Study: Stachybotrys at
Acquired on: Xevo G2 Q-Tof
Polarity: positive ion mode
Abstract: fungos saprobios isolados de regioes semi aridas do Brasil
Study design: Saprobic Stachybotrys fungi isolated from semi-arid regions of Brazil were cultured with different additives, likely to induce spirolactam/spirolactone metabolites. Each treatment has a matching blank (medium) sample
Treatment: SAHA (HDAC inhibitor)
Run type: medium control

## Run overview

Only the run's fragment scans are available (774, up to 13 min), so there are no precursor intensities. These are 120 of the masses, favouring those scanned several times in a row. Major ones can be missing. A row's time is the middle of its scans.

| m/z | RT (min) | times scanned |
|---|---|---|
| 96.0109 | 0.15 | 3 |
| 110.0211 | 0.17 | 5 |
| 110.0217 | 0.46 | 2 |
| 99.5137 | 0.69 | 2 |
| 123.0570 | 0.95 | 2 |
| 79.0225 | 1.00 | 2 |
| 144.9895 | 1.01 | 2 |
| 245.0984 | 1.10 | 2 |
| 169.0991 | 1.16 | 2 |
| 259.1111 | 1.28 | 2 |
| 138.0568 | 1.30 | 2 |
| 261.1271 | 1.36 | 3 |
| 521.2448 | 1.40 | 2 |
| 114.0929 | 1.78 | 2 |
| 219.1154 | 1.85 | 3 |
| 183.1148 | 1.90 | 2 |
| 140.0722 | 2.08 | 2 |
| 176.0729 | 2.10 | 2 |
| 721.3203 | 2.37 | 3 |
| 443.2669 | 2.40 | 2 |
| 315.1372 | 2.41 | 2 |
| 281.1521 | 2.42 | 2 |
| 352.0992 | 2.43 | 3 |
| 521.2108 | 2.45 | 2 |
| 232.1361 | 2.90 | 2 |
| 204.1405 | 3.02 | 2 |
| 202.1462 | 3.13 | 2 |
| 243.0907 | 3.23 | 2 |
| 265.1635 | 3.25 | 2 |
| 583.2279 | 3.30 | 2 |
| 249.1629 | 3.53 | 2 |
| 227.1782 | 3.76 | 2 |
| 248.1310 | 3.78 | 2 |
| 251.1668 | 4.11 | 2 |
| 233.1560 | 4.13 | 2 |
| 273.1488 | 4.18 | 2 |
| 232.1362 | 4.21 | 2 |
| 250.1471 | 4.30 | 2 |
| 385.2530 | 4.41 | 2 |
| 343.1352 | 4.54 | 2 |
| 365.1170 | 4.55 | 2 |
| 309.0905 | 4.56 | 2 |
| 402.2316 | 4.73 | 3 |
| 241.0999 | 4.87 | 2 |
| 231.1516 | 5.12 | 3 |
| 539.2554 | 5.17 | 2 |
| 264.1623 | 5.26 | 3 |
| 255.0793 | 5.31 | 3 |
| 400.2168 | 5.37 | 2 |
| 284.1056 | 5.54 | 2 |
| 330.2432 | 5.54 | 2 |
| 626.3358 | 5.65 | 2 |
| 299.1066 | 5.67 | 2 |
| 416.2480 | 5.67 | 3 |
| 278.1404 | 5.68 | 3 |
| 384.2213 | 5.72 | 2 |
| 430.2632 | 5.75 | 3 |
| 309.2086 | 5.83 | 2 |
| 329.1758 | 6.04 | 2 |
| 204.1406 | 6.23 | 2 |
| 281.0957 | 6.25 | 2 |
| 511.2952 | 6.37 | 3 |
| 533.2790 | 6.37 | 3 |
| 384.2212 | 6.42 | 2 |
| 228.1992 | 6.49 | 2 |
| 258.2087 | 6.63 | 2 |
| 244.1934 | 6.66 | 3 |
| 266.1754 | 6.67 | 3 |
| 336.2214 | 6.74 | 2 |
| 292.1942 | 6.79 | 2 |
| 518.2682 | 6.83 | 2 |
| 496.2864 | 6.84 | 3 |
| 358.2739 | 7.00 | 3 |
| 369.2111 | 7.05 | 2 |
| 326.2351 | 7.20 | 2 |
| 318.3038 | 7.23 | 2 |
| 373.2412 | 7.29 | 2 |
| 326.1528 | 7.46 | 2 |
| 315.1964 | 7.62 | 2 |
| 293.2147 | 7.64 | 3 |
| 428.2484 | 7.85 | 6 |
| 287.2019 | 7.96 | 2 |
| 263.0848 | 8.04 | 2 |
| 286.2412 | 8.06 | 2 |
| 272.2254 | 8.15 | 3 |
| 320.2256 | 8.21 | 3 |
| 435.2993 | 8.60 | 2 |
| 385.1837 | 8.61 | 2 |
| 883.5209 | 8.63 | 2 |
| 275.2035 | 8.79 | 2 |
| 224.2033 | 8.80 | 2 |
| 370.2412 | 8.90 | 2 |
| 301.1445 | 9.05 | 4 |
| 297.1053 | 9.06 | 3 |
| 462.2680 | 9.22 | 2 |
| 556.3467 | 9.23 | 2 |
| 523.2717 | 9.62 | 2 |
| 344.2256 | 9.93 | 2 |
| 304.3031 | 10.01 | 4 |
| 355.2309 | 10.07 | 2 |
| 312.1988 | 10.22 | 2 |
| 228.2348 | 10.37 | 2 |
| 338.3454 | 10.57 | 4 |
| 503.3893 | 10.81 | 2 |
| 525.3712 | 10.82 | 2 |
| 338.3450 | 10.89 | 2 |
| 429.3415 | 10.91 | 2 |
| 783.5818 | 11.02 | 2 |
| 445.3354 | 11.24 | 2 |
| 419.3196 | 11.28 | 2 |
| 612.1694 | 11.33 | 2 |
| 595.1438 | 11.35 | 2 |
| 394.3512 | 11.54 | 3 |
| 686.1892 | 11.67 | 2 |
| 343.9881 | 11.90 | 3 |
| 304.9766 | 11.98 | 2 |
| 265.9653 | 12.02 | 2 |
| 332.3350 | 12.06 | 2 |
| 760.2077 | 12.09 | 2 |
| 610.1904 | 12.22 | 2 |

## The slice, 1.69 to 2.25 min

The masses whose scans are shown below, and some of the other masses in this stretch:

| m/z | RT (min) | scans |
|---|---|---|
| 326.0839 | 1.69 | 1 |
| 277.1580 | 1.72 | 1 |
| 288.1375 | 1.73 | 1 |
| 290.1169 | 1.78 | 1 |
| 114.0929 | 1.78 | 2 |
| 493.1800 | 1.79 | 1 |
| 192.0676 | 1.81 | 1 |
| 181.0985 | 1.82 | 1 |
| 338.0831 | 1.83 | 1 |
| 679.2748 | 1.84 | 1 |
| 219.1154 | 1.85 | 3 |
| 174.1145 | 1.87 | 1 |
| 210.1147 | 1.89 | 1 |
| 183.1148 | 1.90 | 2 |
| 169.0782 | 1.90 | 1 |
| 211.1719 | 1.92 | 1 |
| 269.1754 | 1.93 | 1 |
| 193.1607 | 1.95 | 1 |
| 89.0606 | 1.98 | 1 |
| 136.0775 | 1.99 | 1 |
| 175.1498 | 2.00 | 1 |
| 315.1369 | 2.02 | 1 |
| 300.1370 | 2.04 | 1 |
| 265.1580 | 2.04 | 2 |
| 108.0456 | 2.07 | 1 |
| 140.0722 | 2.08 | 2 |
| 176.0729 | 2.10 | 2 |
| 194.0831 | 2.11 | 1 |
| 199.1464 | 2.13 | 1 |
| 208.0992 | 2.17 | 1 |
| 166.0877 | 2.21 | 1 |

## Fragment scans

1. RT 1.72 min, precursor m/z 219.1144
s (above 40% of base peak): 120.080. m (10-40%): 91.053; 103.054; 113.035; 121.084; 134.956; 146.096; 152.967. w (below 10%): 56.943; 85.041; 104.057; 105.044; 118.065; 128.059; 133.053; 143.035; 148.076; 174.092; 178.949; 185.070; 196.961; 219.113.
C12H15N2O2+; most likely C12H14N2O2 as [M+H]+. No structure assigned. (p = 0.83).
Peaks:
  m/z 91.053 C7H7+
  m/z 103.054 C8H7+
  m/z 105.044 C6H5N2+
  m/z 113.035 C4H5N2O2+
  m/z 118.065 C8H8N+
  m/z 120.080 C8H10N+ loss of C4H5NO2
  m/z 146.096 C10H12N+ loss of C2H3NO2
  m/z 148.076 C9H10NO+ loss of C3H5NO
  m/z 174.092 C11H12NO+ loss of CH3NO
  m/z 185.070 C11H9N2O+
  m/z 219.113 C12H15N2O2+ precursor

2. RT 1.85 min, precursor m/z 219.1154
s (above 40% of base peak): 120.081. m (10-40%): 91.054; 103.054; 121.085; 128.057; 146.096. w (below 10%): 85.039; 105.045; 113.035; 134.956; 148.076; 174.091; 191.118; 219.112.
C12H15N2O2+; most likely C12H14N2O2 as [M+H]+. No structure assigned. (p = 0.98).
Peaks:
  m/z 91.054 C7H7+
  m/z 103.054 C8H7+
  m/z 105.045 C6H5N2+
  m/z 113.035 C4H5N2O2+
  m/z 120.081 C8H10N+ loss of C4H5NO2
  m/z 146.096 C10H12N+ loss of C2H3NO2
  m/z 174.091 C11H12NO+ loss of CH3NO
  m/z 191.118 C11H15N2O+ loss of CO
  m/z 219.112 C12H15N2O2+ precursor
Candidates for C12H14N2O2 [M+H]+, with the chance of each:
  Cyclo(L-Phe-Ala), CC1NC(=O)C(Cc2ccccc2)NC1=O 0.45
  none of these 0.55

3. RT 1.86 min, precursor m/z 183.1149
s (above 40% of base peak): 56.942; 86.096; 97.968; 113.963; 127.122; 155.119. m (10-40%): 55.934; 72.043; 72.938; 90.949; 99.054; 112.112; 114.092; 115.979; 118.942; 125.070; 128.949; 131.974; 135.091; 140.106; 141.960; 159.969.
Best ion formula, uncertain: C9H15N2O2+. This spectrum alone may not be enough to confirm it. Much of the strong signal is not assigned to this ion.

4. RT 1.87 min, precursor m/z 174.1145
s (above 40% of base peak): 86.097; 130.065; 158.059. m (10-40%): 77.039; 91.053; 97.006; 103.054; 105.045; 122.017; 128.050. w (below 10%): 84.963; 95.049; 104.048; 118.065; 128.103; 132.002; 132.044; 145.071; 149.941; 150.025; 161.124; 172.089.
C8H16NO3+; most likely C8H15NO3 as [M+H]+. No structure assigned. Much of the strong signal is not assigned to this ion.

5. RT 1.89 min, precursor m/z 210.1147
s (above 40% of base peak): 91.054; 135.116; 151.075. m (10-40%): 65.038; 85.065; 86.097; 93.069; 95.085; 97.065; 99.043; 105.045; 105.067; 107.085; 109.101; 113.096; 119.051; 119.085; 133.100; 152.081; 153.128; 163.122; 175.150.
C11H16NO3+; most likely C11H15NO3 as [M+H]+. No structure assigned. (p = 0.79).
Peaks:
  m/z 65.038 C5H5+
  m/z 85.065 C5H9O+
  m/z 86.097 C5H12N+
  m/z 91.054 C7H7+
  m/z 93.069 C7H9+
  m/z 95.085 C7H11+
  m/z 97.065 C6H9O+
  m/z 99.043 C5H7O2+
  m/z 107.085 C8H11+
  m/z 109.101 C8H13+
  m/z 113.096 C7H13O+ loss of C4H3NO2
  m/z 119.085 C9H11+ loss of C2H5NO3
  m/z 133.100 C10H13+ loss of CH3NO3
  m/z 135.116 C10H15+ loss of CHNO3
  m/z 151.075 C9H11O2+ loss of C2H5NO

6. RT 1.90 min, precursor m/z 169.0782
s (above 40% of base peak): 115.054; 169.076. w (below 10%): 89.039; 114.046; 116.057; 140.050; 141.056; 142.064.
[M+H]+ of C11H8N2; best candidate, uncertain: Norharman, c1ccc2c(c1)[nH]c1cnccc12. (p = 0.59).
Peaks:
  m/z 89.039 C7H5+ loss of C4H4N2
  m/z 115.054 C9H7+ loss of C2H2N2
  m/z 140.050 C10H6N+ loss of CH3N
  m/z 141.056 C10H7N+•
  m/z 142.064 C10H8N+ loss of HCN
  m/z 169.076 C11H9N2+ precursor
Candidates for C11H8N2 [M+H]+, with the chance of each:
  Norharman, c1ccc2c(c1)[nH]c1cnccc12 0.59
  5-Carboline, c1ccc2c(c1)[nH]c1ccncc12 0.05
  none of these 0.36

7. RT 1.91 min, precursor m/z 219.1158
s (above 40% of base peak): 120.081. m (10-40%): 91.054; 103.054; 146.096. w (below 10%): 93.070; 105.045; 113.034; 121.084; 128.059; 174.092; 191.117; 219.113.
C12H15N2O2+; most likely C12H14N2O2 as [M+H]+. No structure assigned. (p = 0.98).
Peaks:
  m/z 91.054 C7H7+
  m/z 103.054 C8H7+
  m/z 105.045 C6H5N2+
  m/z 113.034 C4H5N2O2+
  m/z 120.081 C8H10N+ loss of C4H5NO2
  m/z 146.096 C10H12N+ loss of C2H3NO2
  m/z 174.092 C11H12NO+ loss of CH3NO
  m/z 191.117 C11H15N2O+ loss of CO
  m/z 219.113 C12H15N2O2+ precursor
Candidates for C12H14N2O2 [M+H]+, with the chance of each:
  Cyclo(L-Phe-Ala), CC1NC(=O)C(Cc2ccccc2)NC1=O 0.45
  none of these 0.55

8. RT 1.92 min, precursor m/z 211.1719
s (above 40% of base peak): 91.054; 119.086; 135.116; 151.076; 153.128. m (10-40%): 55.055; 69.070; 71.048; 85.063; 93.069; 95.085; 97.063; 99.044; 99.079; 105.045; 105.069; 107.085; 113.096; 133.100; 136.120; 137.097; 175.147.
Best ion formula, uncertain: C13H23O2+. (p = 0.89).
Peaks:
  m/z 55.055 C4H7+
  m/z 69.070 C5H9+
  m/z 91.054 C7H7+
  m/z 93.069 C7H9+
  m/z 95.085 C7H11+
  m/z 99.044 C5H7O2+
  m/z 99.079 C6H11O+
  m/z 105.069 C8H9+
  m/z 107.085 C8H11+
  m/z 113.096 C7H13O+ loss of C6H10O
  m/z 135.116 C10H15+ loss of C3H8O2
  m/z 153.128 C10H17O+ loss of C3H6O
  m/z 175.147 C13H19+ loss of 2 H2O
Candidates for C13H22O2 [M+H]+, with the chance of each:
  Citral propylene glycol acetal, CC(C)=CCCC(C)=CC1OCC(C)O1 0.10
  6-methyl-2-(2-oxopropyl)-3-propan-2-ylcyclohexan-1-one, CC(=O)CC1C(=O)C(C)CCC1C(C)C 0.05
  3-(2-oxopropyl)-2-pentylcyclopentan-1-one, CCCCCC1C(=O)CCC1CC(C)=O 0.03
  none of these 0.82

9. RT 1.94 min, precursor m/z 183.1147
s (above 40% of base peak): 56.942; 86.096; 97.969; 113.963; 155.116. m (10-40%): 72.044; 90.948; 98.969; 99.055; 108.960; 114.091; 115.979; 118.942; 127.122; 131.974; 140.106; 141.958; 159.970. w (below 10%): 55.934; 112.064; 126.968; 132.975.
Best ion formula, uncertain: C9H15N2O2+. This spectrum alone may not be enough to confirm it. Much of the strong signal is not assigned to this ion.

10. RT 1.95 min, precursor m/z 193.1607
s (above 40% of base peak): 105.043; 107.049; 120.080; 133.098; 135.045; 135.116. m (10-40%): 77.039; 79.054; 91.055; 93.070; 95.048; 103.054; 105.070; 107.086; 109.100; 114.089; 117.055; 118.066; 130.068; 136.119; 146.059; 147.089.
By mass alone: 107.086 C8H11+, 107.049 C7H7O+, 93.070 C7H9+.

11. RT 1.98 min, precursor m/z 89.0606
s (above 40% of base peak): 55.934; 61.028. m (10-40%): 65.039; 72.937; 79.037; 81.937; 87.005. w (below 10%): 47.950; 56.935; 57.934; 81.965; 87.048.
Best ion formula, uncertain: C4H9O2+. This spectrum alone may not be enough to confirm it. Much of the strong signal is not assigned to this ion.

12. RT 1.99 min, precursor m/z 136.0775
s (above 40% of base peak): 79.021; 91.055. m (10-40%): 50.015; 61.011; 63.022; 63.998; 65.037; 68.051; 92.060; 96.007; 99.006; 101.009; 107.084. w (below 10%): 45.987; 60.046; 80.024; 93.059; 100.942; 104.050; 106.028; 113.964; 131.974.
Ion formula C8H10NO+; adduct and structure open. Much of the strong signal is not assigned to this ion.

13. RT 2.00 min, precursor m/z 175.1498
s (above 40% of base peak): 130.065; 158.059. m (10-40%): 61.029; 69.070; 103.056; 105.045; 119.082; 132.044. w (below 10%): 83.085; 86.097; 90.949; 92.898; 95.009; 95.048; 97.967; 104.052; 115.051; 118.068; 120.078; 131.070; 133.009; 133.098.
Best ion formula, uncertain: C13H19+. Much of the strong signal is not assigned to this ion.

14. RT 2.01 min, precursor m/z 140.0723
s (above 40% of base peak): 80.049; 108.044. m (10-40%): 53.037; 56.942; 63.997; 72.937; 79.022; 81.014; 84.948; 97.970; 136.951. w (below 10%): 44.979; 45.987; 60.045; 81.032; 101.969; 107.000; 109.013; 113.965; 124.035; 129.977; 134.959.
C7H10NO2+; most likely C7H9NO2 as [M+H]+. No structure assigned.

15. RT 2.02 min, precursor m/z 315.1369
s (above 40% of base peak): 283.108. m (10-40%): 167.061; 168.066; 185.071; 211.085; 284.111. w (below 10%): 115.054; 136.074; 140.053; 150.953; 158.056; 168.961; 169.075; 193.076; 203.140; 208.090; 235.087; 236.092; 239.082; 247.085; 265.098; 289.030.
C17H19N2O4+; most likely C17H18N2O4 as [M+H]+. No structure assigned. (p = 0.93).
Peaks:
  m/z 115.054 C9H7+
  m/z 169.075 C11H9N2+
  m/z 185.071 C11H9N2O+
  m/z 193.076 C13H9N2+
  m/z 211.085 C13H11N2O+
  m/z 235.087 C15H11N2O+
  m/z 236.092 C12H14NO4+ loss of C5H5N
  m/z 239.082 C14H11N2O2+ loss of C3H8O2
  m/z 247.085 C16H11N2O+
  m/z 265.098 C16H13N2O2+
  m/z 283.108 C16H15N2O3+ loss of CH4O
Candidates for C17H18N2O4 [M+H]+, with the chance of each:
  COC(CC(=O)c1nccc2c1[nH]c1ccccc12)C(O)CO (in silico) 0.13
  none of these 0.87

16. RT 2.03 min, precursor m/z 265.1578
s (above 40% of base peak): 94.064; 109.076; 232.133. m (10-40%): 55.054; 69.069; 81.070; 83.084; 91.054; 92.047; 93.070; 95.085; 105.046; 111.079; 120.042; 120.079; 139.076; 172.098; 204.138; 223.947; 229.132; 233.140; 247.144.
Ion formula C14H21N2O3+; adduct and structure open. (p = 1.00).
Peaks:
  m/z 55.054 C4H7+
  m/z 69.069 C5H9+
  m/z 81.070 C6H9+
  m/z 83.084 C6H11+
  m/z 91.054 C7H7+
  m/z 93.070 C7H9+
  m/z 94.064 C6H8N+
  m/z 95.085 C7H11+
  m/z 109.076 C6H9N2+
  m/z 111.079 C7H11O+
  m/z 139.076 C8H11O2+
  m/z 172.098 C11H12N2+•
  m/z 204.138 C13H18NO+ loss of CH3NO2
  m/z 229.132 C14H17N2O+ loss of 2 H2O
  m/z 247.144 C14H19N2O2+ loss of H2O

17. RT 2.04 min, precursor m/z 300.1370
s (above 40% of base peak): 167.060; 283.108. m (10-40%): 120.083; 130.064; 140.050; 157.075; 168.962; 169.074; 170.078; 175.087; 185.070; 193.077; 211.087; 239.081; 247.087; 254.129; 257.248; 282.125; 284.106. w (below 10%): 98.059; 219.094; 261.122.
C16H18N3O3+; most likely C16H17N3O3 as [M+H]+. No structure assigned. (p = 0.84).
Peaks:
  m/z 98.059 C5H8NO+
  m/z 130.064 C9H8N+
  m/z 140.050 C10H6N+
  m/z 157.075 C10H9N2+
  m/z 167.060 C11H7N2+
  m/z 169.074 C8H11NO3+•
  m/z 175.087 C10H11N2O+
  m/z 185.070 C11H9N2O+
  m/z 211.087 C13H11N2O+ loss of C3H7NO2
  m/z 239.081 C14H11N2O2+ loss of C2H7NO
  m/z 247.087 C16H11N2O+ loss of 2 H2O + NH3
  m/z 254.129 C15H16N3O+ loss of CH2O2
  m/z 261.122 C14H17N2O3+ loss of C2HN
  m/z 282.125 C16H16N3O2+ loss of H2O
  m/z 283.108 C16H15N2O3+ loss of NH3

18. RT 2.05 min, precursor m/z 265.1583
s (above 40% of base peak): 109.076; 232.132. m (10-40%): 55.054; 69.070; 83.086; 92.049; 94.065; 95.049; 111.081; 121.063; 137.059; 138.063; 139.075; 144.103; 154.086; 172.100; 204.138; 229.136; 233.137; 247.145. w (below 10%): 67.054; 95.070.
Ion formula C14H21N2O3+; adduct and structure open. (p = 1.00).
Peaks:
  m/z 55.054 C4H7+
  m/z 67.054 C5H7+
  m/z 69.070 C5H9+
  m/z 83.086 C6H11+
  m/z 92.049 C6H6N+
  m/z 94.065 C6H8N+
  m/z 95.049 C6H7O+
  m/z 109.076 C6H9N2+
  m/z 137.059 C8H9O2+
  m/z 139.075 C8H11O2+
  m/z 144.103 C7H14NO2+
  m/z 154.086 C8H12NO2+
  m/z 172.100 C11H12N2+•
  m/z 204.138 C13H18NO+ loss of CH3NO2
  m/z 247.145 C14H19N2O2+ loss of H2O

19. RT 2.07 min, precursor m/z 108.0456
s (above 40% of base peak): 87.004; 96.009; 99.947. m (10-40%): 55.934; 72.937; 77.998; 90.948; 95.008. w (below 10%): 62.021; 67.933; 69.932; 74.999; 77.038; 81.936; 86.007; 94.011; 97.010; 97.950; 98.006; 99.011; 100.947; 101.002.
Best ion formula, uncertain: C6H6NO+. May be an in-source fragment. Much of the strong signal is not assigned to this ion.

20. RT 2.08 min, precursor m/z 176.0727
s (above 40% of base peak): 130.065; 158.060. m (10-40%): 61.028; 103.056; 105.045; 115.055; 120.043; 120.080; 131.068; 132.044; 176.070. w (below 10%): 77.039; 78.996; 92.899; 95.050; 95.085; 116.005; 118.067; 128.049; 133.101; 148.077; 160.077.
C10H10NO2+; most likely C10H9NO2 as [M+H]+. No structure assigned. (p = 0.90).
Peaks:
  m/z 61.028 C2H5O2+
  m/z 77.039 C6H5+ loss of C4H5NO2
  m/z 115.055 C9H7+ loss of CH3NO2
  m/z 120.043 C7H6NO+ loss of C3H4O
  m/z 120.080 C8H10N+ loss of C2O2
  m/z 128.049 C9H6N+ loss of CH4O2
  m/z 130.065 C9H8N+ loss of CH2O2
  m/z 132.044 C8H6NO+ loss of C2H4O
  m/z 158.060 C10H8NO+ loss of H2O
  m/z 176.070 C10H10NO2+ precursor

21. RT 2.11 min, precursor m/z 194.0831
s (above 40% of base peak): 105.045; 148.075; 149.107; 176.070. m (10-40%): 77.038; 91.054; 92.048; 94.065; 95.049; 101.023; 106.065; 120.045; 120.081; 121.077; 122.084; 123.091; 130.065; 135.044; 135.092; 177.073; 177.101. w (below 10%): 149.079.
C10H12NO3+; most likely C10H11NO3 as [M+H]+. No structure assigned. (p = 0.96).
Peaks:
  m/z 77.038 C6H5+
  m/z 91.054 C7H7+
  m/z 92.048 C6H6N+
  m/z 94.065 C6H8N+
  m/z 95.049 C6H7O+ loss of C4H5NO2
  m/z 101.023 C4H5O3+ loss of C6H7N
  m/z 106.065 C7H8N+ loss of C3H4O3
  m/z 120.081 C8H10N+ loss of C2H2O3
  m/z 130.065 C9H8N+ loss of CH2O2 + H2O
  m/z 135.044 C8H7O2+ loss of C2H5NO
  m/z 148.075 C9H10NO+ loss of CH2O2
  m/z 176.070 C10H10NO2+ loss of H2O
Candidates for C10H11NO3 [M+H]+, with the chance of each:
  4-Anilino-4-oxobutanoic acid, O=C(O)CCC(=O)Nc1ccccc1 0.39
  none of these 0.61

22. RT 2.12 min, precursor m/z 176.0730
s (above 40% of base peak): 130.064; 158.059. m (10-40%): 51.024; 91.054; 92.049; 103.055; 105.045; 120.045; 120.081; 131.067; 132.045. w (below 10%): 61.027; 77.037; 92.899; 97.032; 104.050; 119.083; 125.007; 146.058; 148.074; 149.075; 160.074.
Comes out with scan 21, and the two masses fit one molecule, C10H11NO3, as [M+H]+ there and [M+H-H2O]+ here. So this ion is probably C10H10NO2+.
Peaks:
  m/z 51.024 C4H3+
  m/z 61.027 C2H5O2+
  m/z 77.037 C6H5+ loss of C4H5NO2
  m/z 91.054 C7H7+ loss of C3H3NO2
  m/z 92.049 C6H6N+ loss of C4H4O2
  m/z 103.055 C8H7+ loss of C2H3NO2
  m/z 104.050 C7H6N+ loss of C3H4O2
  m/z 120.081 C8H10N+ loss of C2O2
  m/z 130.064 C9H8N+ loss of CH2O2
  m/z 132.045 C8H6NO+ loss of C2H4O
  m/z 158.059 C10H8NO+ loss of H2O
Candidates for C10H9NO2 [M+H]+, with the chance of each:
  3-methyl-1H-quinoline-2,4-dione, CC1C(=O)Nc2ccccc2C1=O 0.41
  3-(hydroxymethylidene)-1,2-dihydroquinolin-4-one, O=C1C(=CO)CNc2ccccc21 0.03
  none of these 0.56

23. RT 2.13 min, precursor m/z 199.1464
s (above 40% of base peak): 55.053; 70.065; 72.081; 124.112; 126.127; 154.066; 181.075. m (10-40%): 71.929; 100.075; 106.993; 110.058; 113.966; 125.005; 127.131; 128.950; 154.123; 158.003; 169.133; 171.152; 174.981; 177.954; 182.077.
Losses from the precursor: CH2O to 169.133, CH3NO to 154.123, C2H5NO2 to 124.112. By mass alone: 55.053 C4H7+.

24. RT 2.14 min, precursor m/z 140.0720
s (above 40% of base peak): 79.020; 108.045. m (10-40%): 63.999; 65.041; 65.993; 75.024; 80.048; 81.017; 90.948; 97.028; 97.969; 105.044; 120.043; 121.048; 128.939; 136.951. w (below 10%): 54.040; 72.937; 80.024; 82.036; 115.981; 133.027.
C7H10NO2+; most likely C7H9NO2 as [M+H]+. No structure assigned. Much of the strong signal is not assigned to this ion.

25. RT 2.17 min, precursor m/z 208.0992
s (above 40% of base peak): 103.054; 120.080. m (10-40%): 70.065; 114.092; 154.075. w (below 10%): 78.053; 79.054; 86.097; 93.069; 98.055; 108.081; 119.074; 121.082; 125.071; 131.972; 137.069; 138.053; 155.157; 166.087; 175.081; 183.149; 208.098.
C11H14NO3+; most likely C11H13NO3 as [M+H]+. No structure assigned. (p = 0.92).
Peaks:
  m/z 70.065 C4H8N+
  m/z 79.054 C6H7+
  m/z 103.054 C8H7+
  m/z 108.081 C7H10N+
  m/z 120.080 C8H10N+ loss of C3H4O3
  m/z 208.098 C11H14NO3+ precursor
Candidates for C11H13NO3 [M+H]+, with the chance of each:
  N-acetylphenylalanine, CC(=O)NC(Cc1ccccc1)C(=O)O 0.26
  none of these 0.74

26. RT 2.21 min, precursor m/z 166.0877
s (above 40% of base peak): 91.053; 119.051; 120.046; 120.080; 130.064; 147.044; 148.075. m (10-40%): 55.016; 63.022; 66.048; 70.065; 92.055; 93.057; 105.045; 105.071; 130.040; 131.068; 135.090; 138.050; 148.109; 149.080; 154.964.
C9H12NO2+; most likely C9H11NO2 as [M+H]+. No structure assigned. Much of the strong signal is not assigned to this ion.

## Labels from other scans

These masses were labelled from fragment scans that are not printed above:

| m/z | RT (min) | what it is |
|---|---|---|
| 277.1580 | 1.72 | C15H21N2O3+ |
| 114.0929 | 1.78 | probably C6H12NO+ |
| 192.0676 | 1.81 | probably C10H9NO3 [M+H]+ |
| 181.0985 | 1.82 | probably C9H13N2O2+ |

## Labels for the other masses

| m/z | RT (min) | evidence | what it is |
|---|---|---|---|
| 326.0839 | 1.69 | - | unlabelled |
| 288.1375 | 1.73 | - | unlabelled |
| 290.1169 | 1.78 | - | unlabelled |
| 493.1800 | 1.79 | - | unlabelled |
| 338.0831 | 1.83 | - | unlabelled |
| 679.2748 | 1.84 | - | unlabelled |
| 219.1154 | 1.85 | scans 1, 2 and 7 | probably C12H14N2O2 [M+H]+ |
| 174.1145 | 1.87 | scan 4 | probably C8H15NO3 [M+H]+ (the spectrum may be mixed) |
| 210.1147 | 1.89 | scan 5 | probably C11H15NO3 [M+H]+ |
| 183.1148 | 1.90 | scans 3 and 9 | tentatively C9H15N2O2+ (the spectrum may be mixed) |
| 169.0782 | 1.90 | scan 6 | tentatively Norharman, C11H8N2 [M+H]+ |
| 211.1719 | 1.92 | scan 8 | tentatively C13H23O2+ |
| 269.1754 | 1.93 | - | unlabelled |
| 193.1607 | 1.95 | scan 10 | unlabelled |
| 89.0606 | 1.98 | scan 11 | tentatively C4H9O2+ (the spectrum may be mixed) |
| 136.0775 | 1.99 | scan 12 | probably C8H10NO+ (the spectrum may be mixed) |
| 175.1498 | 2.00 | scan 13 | tentatively C13H19+ (the spectrum may be mixed) |
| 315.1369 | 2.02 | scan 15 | probably C17H18N2O4 [M+H]+ |
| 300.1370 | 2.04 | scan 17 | probably C16H17N3O3 [M+H]+ |
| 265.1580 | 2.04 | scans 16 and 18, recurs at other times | C14H21N2O3+ (perhaps background, or a peak's tail) |
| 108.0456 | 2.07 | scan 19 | tentatively C6H6NO+ (the spectrum may be mixed) |
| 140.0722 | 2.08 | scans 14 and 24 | probably C7H9NO2 [M+H]+ |
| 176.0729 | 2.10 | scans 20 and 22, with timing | probably [M+H-H2O]+ of the molecule that gives 194.0831 (C10H11NO3) |
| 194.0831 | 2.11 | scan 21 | probably C10H11NO3 [M+H]+ |
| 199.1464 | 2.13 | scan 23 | unlabelled |
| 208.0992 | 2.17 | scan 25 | probably C11H13NO3 [M+H]+ |
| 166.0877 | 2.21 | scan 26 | probably C9H11NO2 [M+H]+ (the spectrum may be mixed) |

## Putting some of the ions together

- At 2.11 min, 2 masses probably come from one molecule, C10H11NO3: 194.0831 [M+H]+ and 176.0729 [M+H-H2O]+.